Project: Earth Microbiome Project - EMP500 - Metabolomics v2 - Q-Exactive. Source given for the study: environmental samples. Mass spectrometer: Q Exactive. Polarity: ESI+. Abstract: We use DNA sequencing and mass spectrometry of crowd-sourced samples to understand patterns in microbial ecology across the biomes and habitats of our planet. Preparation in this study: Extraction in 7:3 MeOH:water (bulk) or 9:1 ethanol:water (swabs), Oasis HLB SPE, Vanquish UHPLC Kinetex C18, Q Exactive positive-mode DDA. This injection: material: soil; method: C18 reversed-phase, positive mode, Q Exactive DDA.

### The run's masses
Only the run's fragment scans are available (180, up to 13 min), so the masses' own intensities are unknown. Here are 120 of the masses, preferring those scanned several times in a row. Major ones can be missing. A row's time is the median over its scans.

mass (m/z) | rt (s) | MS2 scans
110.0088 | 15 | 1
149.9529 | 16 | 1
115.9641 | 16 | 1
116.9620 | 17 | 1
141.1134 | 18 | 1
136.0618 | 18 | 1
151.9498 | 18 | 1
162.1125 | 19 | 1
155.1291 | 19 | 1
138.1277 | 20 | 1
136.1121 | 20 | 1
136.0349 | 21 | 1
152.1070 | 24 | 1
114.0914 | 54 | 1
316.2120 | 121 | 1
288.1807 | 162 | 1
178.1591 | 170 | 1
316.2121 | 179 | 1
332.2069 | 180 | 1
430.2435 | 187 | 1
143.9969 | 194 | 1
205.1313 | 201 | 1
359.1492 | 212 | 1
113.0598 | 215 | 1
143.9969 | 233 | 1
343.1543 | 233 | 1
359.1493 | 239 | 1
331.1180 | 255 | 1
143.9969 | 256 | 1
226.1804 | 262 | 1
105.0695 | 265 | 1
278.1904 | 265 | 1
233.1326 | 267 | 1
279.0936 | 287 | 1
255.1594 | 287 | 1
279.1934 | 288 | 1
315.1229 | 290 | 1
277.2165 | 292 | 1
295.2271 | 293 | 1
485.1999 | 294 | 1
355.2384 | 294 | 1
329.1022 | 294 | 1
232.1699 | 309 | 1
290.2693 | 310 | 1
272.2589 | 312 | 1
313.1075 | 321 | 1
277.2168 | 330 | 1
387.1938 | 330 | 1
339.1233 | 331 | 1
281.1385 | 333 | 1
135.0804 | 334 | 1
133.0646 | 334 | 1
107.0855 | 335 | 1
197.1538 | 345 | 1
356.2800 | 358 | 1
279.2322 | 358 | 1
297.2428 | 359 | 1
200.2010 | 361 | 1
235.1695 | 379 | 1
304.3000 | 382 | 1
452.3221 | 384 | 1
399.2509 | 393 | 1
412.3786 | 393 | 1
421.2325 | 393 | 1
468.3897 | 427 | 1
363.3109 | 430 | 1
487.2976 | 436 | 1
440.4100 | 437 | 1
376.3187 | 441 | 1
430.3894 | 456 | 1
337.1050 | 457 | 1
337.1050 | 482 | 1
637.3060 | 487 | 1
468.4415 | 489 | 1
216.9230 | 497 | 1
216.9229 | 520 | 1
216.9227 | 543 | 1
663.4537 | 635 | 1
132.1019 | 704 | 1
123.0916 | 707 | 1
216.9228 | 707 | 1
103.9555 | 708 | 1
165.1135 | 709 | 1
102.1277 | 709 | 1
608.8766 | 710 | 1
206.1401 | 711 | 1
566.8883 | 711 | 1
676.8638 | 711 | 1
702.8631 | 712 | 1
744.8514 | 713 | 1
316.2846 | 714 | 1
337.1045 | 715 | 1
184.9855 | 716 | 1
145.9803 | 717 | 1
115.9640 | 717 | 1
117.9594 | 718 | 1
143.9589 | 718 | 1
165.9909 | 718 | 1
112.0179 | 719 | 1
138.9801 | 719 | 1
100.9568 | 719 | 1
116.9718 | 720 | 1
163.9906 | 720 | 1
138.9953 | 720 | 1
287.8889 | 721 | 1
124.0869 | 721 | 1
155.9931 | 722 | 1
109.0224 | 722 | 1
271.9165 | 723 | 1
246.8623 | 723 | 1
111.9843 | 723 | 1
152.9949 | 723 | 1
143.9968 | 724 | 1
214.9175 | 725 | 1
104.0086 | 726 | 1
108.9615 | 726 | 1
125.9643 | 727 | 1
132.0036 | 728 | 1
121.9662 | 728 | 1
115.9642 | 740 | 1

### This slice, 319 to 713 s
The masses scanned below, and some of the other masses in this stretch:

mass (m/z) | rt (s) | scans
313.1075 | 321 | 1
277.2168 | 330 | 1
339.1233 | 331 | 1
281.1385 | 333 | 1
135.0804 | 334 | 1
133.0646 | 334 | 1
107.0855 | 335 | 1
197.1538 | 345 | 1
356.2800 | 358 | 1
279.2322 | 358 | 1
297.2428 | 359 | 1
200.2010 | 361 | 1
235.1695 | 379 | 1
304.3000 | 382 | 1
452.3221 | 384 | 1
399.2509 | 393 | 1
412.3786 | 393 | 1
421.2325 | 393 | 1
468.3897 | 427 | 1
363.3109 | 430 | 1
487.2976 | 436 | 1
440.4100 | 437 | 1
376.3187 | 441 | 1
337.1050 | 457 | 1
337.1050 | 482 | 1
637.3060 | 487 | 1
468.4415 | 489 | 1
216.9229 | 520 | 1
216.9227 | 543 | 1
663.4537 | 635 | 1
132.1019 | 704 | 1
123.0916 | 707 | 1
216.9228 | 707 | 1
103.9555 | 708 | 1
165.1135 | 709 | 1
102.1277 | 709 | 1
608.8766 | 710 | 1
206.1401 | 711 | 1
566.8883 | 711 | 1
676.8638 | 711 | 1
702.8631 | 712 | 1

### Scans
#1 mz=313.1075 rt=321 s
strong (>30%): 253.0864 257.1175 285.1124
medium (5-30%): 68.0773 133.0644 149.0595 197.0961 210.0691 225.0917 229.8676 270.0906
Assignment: Likely formula C18H16O5 ([M+H]+, ion C18H17O5+). Confidence 0.92. Class: Isoflavonoids.
Ranked candidates for C18H16O5 [M+H]+: COc1cc(-c2oc3c(OC)cc(C=O)cc3c2C)ccc1O (in silico) 7% | COc1ccc(-c2c(C)c3ccc(OC)cc3oc2=O)c(O)c1 3% | none of these 90%
Fragment ions: 133.0644 = C9H9O+ | 149.0595 = C9H9O2+ | 197.0961 = C14H13O+ | 225.0917 = C15H13O2+ (C3H4O3 lost) | 253.0864 = C16H13O3+ (C2H4O2 lost) | 257.1175 = C16H17O3+ (C2O2 lost) | 285.1124 = C17H17O4+ (CO lost)

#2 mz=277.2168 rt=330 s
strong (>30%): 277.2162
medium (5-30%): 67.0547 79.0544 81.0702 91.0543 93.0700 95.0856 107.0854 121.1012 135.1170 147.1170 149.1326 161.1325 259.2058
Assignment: The ion is C18H29O2+. Confidence 1.00.
Fragment ions: 67.0547 = C5H7+ | 79.0544 = C6H7+ | 81.0702 = C6H9+ | 91.0543 = C7H7+ | 93.0700 = C7H9+ | 95.0856 = C7H11+ | 107.0854 = C8H11+ | 121.1012 = C9H13+ | 135.1170 = C10H15+ | 147.1170 = C11H15+ | 149.1326 = C11H17+ | 161.1325 = C12H17+ | 259.2058 = C18H27O+ (H2O lost) | 277.2162 = C18H29O2+ (precursor)

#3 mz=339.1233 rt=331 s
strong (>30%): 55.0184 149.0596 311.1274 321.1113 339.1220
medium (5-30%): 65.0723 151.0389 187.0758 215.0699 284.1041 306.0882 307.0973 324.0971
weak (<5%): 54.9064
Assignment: The ion is C20H19O5+. Confidence 1.00.
Fragment ions: 55.0184 = C3H3O+ | 149.0596 = C9H9O2+ | 151.0389 = C8H7O3+ | 187.0758 = C12H11O2+ | 215.0699 = C13H11O3+ | 284.1041 = C17H16O4+• | 306.0882 = C19H14O4+• | 307.0973 = C19H15O4+ (CH4O lost) | 311.1274 = C19H19O4+ (CO lost) | 321.1113 = C20H17O4+ (H2O lost) | 339.1220 = C20H19O5+ (precursor)

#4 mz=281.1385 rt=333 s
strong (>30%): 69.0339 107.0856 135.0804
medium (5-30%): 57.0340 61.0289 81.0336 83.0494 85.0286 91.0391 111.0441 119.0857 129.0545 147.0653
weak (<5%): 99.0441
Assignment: The ion is C15H21O5+. Confidence 1.00.
Ranked candidates for C15H22O6 [M+H-H2O]+: Cc1ccc(C2OC(CO)C(O)C(C(O)CO)O2)cc1C 27% | Cc1ccc(C2OCC(O)C(C(O)C(O)CO)O2)cc1C 9% | Cc1ccc(C2OCC(O)C(C(O)C(O)CO)O2)c(C)c1 7% | none of these 57%
Fragment ions: 57.0340 = C3H5O+ | 61.0289 = C2H5O2+ | 69.0339 = C4H5O+ | 81.0336 = C5H5O+ | 83.0494 = C5H7O+ | 85.0286 = C4H5O2+ | 91.0391 = C3H7O3+ | 107.0856 = C8H11+ | 111.0441 = C6H7O2+ | 119.0857 = C9H11+ | 129.0545 = C6H9O3+ | 135.0804 = C9H11O+ | 147.0653 = C6H11O4+

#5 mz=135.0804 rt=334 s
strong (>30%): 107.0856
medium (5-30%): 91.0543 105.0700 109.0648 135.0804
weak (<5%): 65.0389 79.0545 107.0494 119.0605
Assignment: The ion is C9H11O+. Confidence 1.00. Class: Benzene and substituted derivatives.
Fragment ions: 79.0545 = C6H7+ (C3H4O lost) | 91.0543 = C7H7+ (C2H4O lost) | 105.0700 = C8H9+ (CH2O lost) | 107.0856 = C8H11+ (CO lost) | 109.0648 = C7H9O+ (C2H2 lost) | 135.0804 = C9H11O+ (precursor)

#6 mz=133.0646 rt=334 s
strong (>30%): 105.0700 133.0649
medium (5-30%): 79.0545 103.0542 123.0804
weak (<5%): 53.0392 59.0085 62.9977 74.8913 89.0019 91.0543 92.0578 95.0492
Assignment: The ion is C9H9O+. Confidence 1.00. Class: Benzene and substituted derivatives.
Fragment ions: 79.0545 = C6H7+ (C3H2O lost) | 95.0492 = C6H7O+ (C3H2 lost) | 103.0542 = C8H7+ (CH2O lost) | 105.0700 = C8H9+ (CO lost) | 133.0649 = C9H9O+ (precursor)

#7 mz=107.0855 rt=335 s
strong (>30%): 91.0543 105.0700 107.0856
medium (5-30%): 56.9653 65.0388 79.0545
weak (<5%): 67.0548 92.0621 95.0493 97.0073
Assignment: The ion is C8H11+. Confidence 1.00.
Fragment ions: 65.0388 = C5H5+ (C3H6 lost) | 79.0545 = C6H7+ (C2H4 lost) | 91.0543 = C7H7+ (CH4 lost) | 107.0856 = C8H11+ (precursor)

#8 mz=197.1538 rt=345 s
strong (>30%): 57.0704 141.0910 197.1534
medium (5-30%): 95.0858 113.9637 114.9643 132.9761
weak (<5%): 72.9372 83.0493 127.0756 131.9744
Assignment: Likely formula C12H20O2 ([M+H]+, ion C12H21O2+). Confidence 0.96.
Ranked candidates for C12H20O2 [M+H]+: 2-tert-butyl-5,5-dimethylcyclohexane-1,3-dione, CC1(C)CC(=O)C(C(C)(C)C)C(=O)C1 44% | 5,5-dimethyl-3-(2-methylpropoxy)cyclohex-2-en-1-one, CC(C)COC1=CC(=O)CC(C)(C)C1 6% | none of these 50%
Fragment ions: 57.0704 = C4H9+ | 83.0493 = C5H7O+ | 95.0858 = C7H11+ | 127.0756 = C7H11O2+ (C5H10 lost) | 141.0910 = C8H13O2+ (C4H8 lost) | 197.1534 = C12H21O2+ (precursor)

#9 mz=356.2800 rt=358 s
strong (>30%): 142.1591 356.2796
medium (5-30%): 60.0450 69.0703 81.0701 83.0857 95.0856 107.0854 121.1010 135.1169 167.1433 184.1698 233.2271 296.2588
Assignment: Likely formula C20H37NO4 ([M+H]+, ion C20H38NO4+). Confidence 0.77.
Fragment ions: 60.0450 = C2H6NO+ | 69.0703 = C5H9+ | 81.0701 = C6H9+ | 83.0857 = C6H11+ | 95.0856 = C7H11+ | 107.0854 = C8H11+ | 121.1010 = C9H13+ | 135.1169 = C10H15+ | 142.1591 = C9H20N+ | 167.1433 = C11H19O+ | 184.1698 = C11H22NO+ | 233.2271 = C17H29+ | 296.2588 = C18H34NO2+ (C2H4O2 lost) | 356.2796 = C20H38NO4+ (precursor)

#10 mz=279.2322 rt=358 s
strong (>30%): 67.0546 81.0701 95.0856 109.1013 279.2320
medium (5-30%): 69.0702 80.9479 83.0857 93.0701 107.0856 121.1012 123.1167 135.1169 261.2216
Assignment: The ion is C18H31O2+. Confidence 1.00. Class: Fatty Acyls.
Fragment ions: 67.0546 = C5H7+ | 69.0702 = C5H9+ | 81.0701 = C6H9+ | 83.0857 = C6H11+ | 93.0701 = C7H9+ | 95.0856 = C7H11+ | 107.0856 = C8H11+ | 109.1013 = C8H13+ | 121.1012 = C9H13+ | 123.1167 = C9H15+ | 135.1169 = C10H15+ | 261.2216 = C18H29O+ (H2O lost) | 279.2320 = C18H31O2+ (precursor)

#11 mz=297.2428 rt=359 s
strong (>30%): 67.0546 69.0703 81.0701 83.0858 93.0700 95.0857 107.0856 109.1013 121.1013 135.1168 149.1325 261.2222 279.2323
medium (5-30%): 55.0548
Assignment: The ion is C18H33O3+. Confidence 1.00.
Fragment ions: 55.0548 = C4H7+ | 67.0546 = C5H7+ | 69.0703 = C5H9+ | 81.0701 = C6H9+ | 83.0858 = C6H11+ | 93.0700 = C7H9+ | 95.0857 = C7H11+ | 107.0856 = C8H11+ | 109.1013 = C8H13+ | 121.1013 = C9H13+ | 135.1168 = C10H15+ | 149.1325 = C11H17+ | 261.2222 = C18H29O+ (2 H2O lost) | 279.2323 = C18H31O2+ (H2O lost)

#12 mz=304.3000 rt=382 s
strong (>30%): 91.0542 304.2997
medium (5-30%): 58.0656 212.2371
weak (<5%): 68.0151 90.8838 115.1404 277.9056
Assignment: The ion is C21H38N+. Confidence 1.00. Class: Benzene and substituted derivatives.
Fragment ions: 58.0656 = C3H8N+ | 91.0542 = C7H7+ | 212.2371 = C14H30N+ (C7H8 lost) | 304.2997 = C21H38N+ (precursor)

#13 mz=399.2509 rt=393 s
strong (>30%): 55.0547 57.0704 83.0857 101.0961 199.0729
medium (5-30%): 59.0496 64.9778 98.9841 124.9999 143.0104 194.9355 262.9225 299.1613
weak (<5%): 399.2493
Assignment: Best structure, with high confidence: Tri(butoxyethyl)phosphate, CCCCOCCOP(=O)(OCCOCCCC)OCCOCCCC (C18H39O7P, [M+H]+). Confidence 0.97. Class: Organic phosphoric acids and derivatives.
Ranked candidates for C18H39O7P [M+H]+: Tri(butoxyethyl)phosphate, CCCCOCCOP(=O)(OCCOCCCC)OCCOCCCC 97% | none of these 3%
Fragment ions: 55.0547 = C4H7+ | 57.0704 = C4H9+ (*CCCC) | 59.0496 = C3H7O+ | 83.0857 = C6H11+ | 98.9841 = H4O4P+ | 101.0961 = C6H13O+ (*CCOCCCC) | 124.9999 = C2H6O4P+ | 143.0104 = C2H8O5P+ | 199.0729 = C6H16O5P+ | 299.1613 = C12H28O6P+ (*OP(=O)(OCCOCCCC)OCCOCCCC) | 399.2493 = C18H40O7P+ (precursor)

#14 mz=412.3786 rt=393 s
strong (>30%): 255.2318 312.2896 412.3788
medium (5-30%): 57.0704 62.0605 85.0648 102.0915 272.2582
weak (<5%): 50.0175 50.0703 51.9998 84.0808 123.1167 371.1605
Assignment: Likely formula C25H49NO3 ([M+H]+, ion C25H50NO3+). Confidence 0.89. Class: Fatty Acyls.
Ranked candidates for C25H49NO3 [M+H]+: CCCCCCCCCCCCCC(=O)OCCN1C(C)(C)CC(O)CC1(C)C (in silico) 18% | none of these 82%
Fragment ions: 57.0704 = C4H9+ | 62.0605 = C2H8NO+ | 84.0808 = C5H10N+ | 85.0648 = C5H9O+ | 102.0915 = C5H12NO+ | 255.2318 = C16H31O2+ | 272.2582 = C16H34NO2+ | 312.2896 = C19H38NO2+ | 412.3788 = C25H50NO3+ (precursor)

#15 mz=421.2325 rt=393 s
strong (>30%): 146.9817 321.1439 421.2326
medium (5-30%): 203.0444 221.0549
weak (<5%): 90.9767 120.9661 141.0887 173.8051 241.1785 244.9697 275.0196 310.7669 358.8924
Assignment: Elutes with scan 13, and together they fit one molecule, C18H39O7P, as [M+H]+ there and [M+Na]+ here. That would make the ion C18H39NaO7P+.
Ranked candidates for C18H39O7P [M+Na]+: Tri(butoxyethyl)phosphate, CCCCOCCOP(=O)(OCCOCCCC)OCCOCCCC 17% | none of these 83%
Fragment ions: 141.0887 = C6H14NaO2+ | 146.9817 = C2H5NaO4P+ | 203.0444 = C6H13NaO4P+ | 221.0549 = C6H15NaO5P+ | 321.1439 = C12H27NaO6P+ | 421.2326 = C18H39NaO7P+ (precursor)

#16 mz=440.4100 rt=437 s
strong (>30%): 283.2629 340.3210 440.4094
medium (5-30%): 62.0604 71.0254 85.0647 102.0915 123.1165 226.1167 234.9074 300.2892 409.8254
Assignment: Likely formula C27H53NO3 ([M+H]+, ion C27H54NO3+). Confidence 0.97. Class: Fatty Acyls.
Ranked candidates for C27H53NO3 [M+H]+: CCCCCCCCCCCCCCCC(=O)OCCN1C(C)(C)CC(O)CC1(C)C (in silico) 20% | none of these 80%
Fragment ions: 62.0604 = C2H8NO+ | 85.0647 = C5H9O+ | 102.0915 = C5H12NO+ | 123.1165 = C9H15+ | 283.2629 = C18H35O2+ | 300.2892 = C18H38NO2+ | 340.3210 = C21H42NO2+ | 440.4094 = C27H54NO3+ (precursor)

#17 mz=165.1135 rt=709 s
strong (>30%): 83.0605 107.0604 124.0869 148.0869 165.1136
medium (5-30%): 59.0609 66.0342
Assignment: The ion is C8H13N4+. Confidence 1.00.
Fragment ions: 59.0609 = C2H7N2+ | 66.0342 = C4H4N+ (C4H9N3 lost) | 83.0605 = C4H7N2+ (C4H6N2 lost) | 107.0604 = C6H7N2+ (C2H6N2 lost) | 124.0869 = C6H10N3+ (C2H3N lost) | 148.0869 = C8H10N3+ (NH3 lost) | 165.1136 = C8H13N4+ (precursor)

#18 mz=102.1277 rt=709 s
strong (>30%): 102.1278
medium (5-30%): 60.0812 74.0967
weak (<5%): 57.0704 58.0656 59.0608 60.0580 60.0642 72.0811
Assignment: The ion is C6H16N+. Confidence 1.00. Class: Organonitrogen compounds.
Fragment ions: 57.0704 = C4H9+ (C2H7N lost) | 58.0656 = C3H8N+ (C3H8 lost) | 60.0812 = C3H10N+ (C3H6 lost) | 72.0811 = C4H10N+ (C2H6 lost) | 74.0967 = C4H12N+ (C2H4 lost) | 102.1278 = C6H16N+ (precursor)

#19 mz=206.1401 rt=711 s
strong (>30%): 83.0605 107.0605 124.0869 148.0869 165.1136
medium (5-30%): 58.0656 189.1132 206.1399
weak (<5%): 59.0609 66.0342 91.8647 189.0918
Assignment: The ion is C10H16N5+. Confidence 1.00.
Fragment ions: 58.0656 = C3H8N+ | 83.0605 = C4H7N2+ | 107.0605 = C6H7N2+ (C4H9N3 lost) | 124.0869 = C6H10N3+ (C4H6N2 lost) | 148.0869 = C8H10N3+ (C2H6N2 lost) | 165.1136 = C8H13N4+ (C2H3N lost) | 189.1132 = C10H13N4+ (NH3 lost) | 206.1399 = C10H16N5+ (precursor)

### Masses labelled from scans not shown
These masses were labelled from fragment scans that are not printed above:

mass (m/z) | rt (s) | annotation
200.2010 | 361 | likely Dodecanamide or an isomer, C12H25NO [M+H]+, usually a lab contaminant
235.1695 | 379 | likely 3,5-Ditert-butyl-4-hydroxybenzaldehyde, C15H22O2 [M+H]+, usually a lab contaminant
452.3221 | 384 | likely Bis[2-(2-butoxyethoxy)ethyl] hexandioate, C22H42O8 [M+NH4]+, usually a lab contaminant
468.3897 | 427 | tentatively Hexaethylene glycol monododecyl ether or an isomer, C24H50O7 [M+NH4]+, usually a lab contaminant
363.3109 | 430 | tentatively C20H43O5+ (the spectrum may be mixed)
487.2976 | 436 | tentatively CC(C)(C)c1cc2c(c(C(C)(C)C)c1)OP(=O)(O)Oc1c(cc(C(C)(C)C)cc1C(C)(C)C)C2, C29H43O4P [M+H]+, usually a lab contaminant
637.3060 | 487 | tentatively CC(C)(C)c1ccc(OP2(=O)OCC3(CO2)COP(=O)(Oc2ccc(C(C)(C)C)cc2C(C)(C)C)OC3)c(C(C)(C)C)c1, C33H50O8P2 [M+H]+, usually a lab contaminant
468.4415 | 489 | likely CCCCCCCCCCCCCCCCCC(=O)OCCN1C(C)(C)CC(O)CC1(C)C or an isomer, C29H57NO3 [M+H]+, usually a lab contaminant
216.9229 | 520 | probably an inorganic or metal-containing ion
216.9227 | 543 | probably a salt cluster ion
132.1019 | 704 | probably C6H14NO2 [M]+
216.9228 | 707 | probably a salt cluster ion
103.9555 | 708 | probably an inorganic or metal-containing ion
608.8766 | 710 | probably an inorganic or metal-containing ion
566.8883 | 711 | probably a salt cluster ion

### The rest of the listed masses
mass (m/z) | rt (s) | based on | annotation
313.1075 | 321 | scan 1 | probably C18H16O5 [M+H]+
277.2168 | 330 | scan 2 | C18H29O2+
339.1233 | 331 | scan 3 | C20H19O5+
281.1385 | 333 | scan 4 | C15H21O5+
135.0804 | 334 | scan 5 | C9H11O+
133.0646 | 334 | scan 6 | C9H9O+
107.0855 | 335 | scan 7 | C8H11+
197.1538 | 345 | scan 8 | probably C12H20O2 [M+H]+
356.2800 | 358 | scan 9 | probably C20H37NO4 [M+H]+
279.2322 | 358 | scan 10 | C18H31O2+
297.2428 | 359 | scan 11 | C18H33O3+
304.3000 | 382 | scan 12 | C21H38N+
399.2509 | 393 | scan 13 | Tri(butoxyethyl)phosphate, C18H39O7P [M+H]+, usually a lab contaminant
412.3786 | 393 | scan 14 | probably C25H49NO3 [M+H]+
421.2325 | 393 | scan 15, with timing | probably [M+Na]+ of the molecule that gives 399.2509 (Tri(butoxyethyl)phosphate), usually a lab contaminant
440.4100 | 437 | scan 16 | probably C27H53NO3 [M+H]+
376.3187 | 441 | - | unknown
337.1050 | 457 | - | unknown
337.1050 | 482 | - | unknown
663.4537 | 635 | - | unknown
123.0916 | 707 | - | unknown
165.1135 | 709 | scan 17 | C8H13N4+
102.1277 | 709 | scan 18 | C6H16N+
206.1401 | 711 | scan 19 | C10H16N5+
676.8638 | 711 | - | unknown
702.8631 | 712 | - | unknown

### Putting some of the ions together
- At 393 s, 2 masses probably come from one molecule, Tri(butoxyethyl)phosphate (C18H39O7P), usually a lab contaminant: 399.2509 [M+H]+ and 421.2325 [M+Na]+.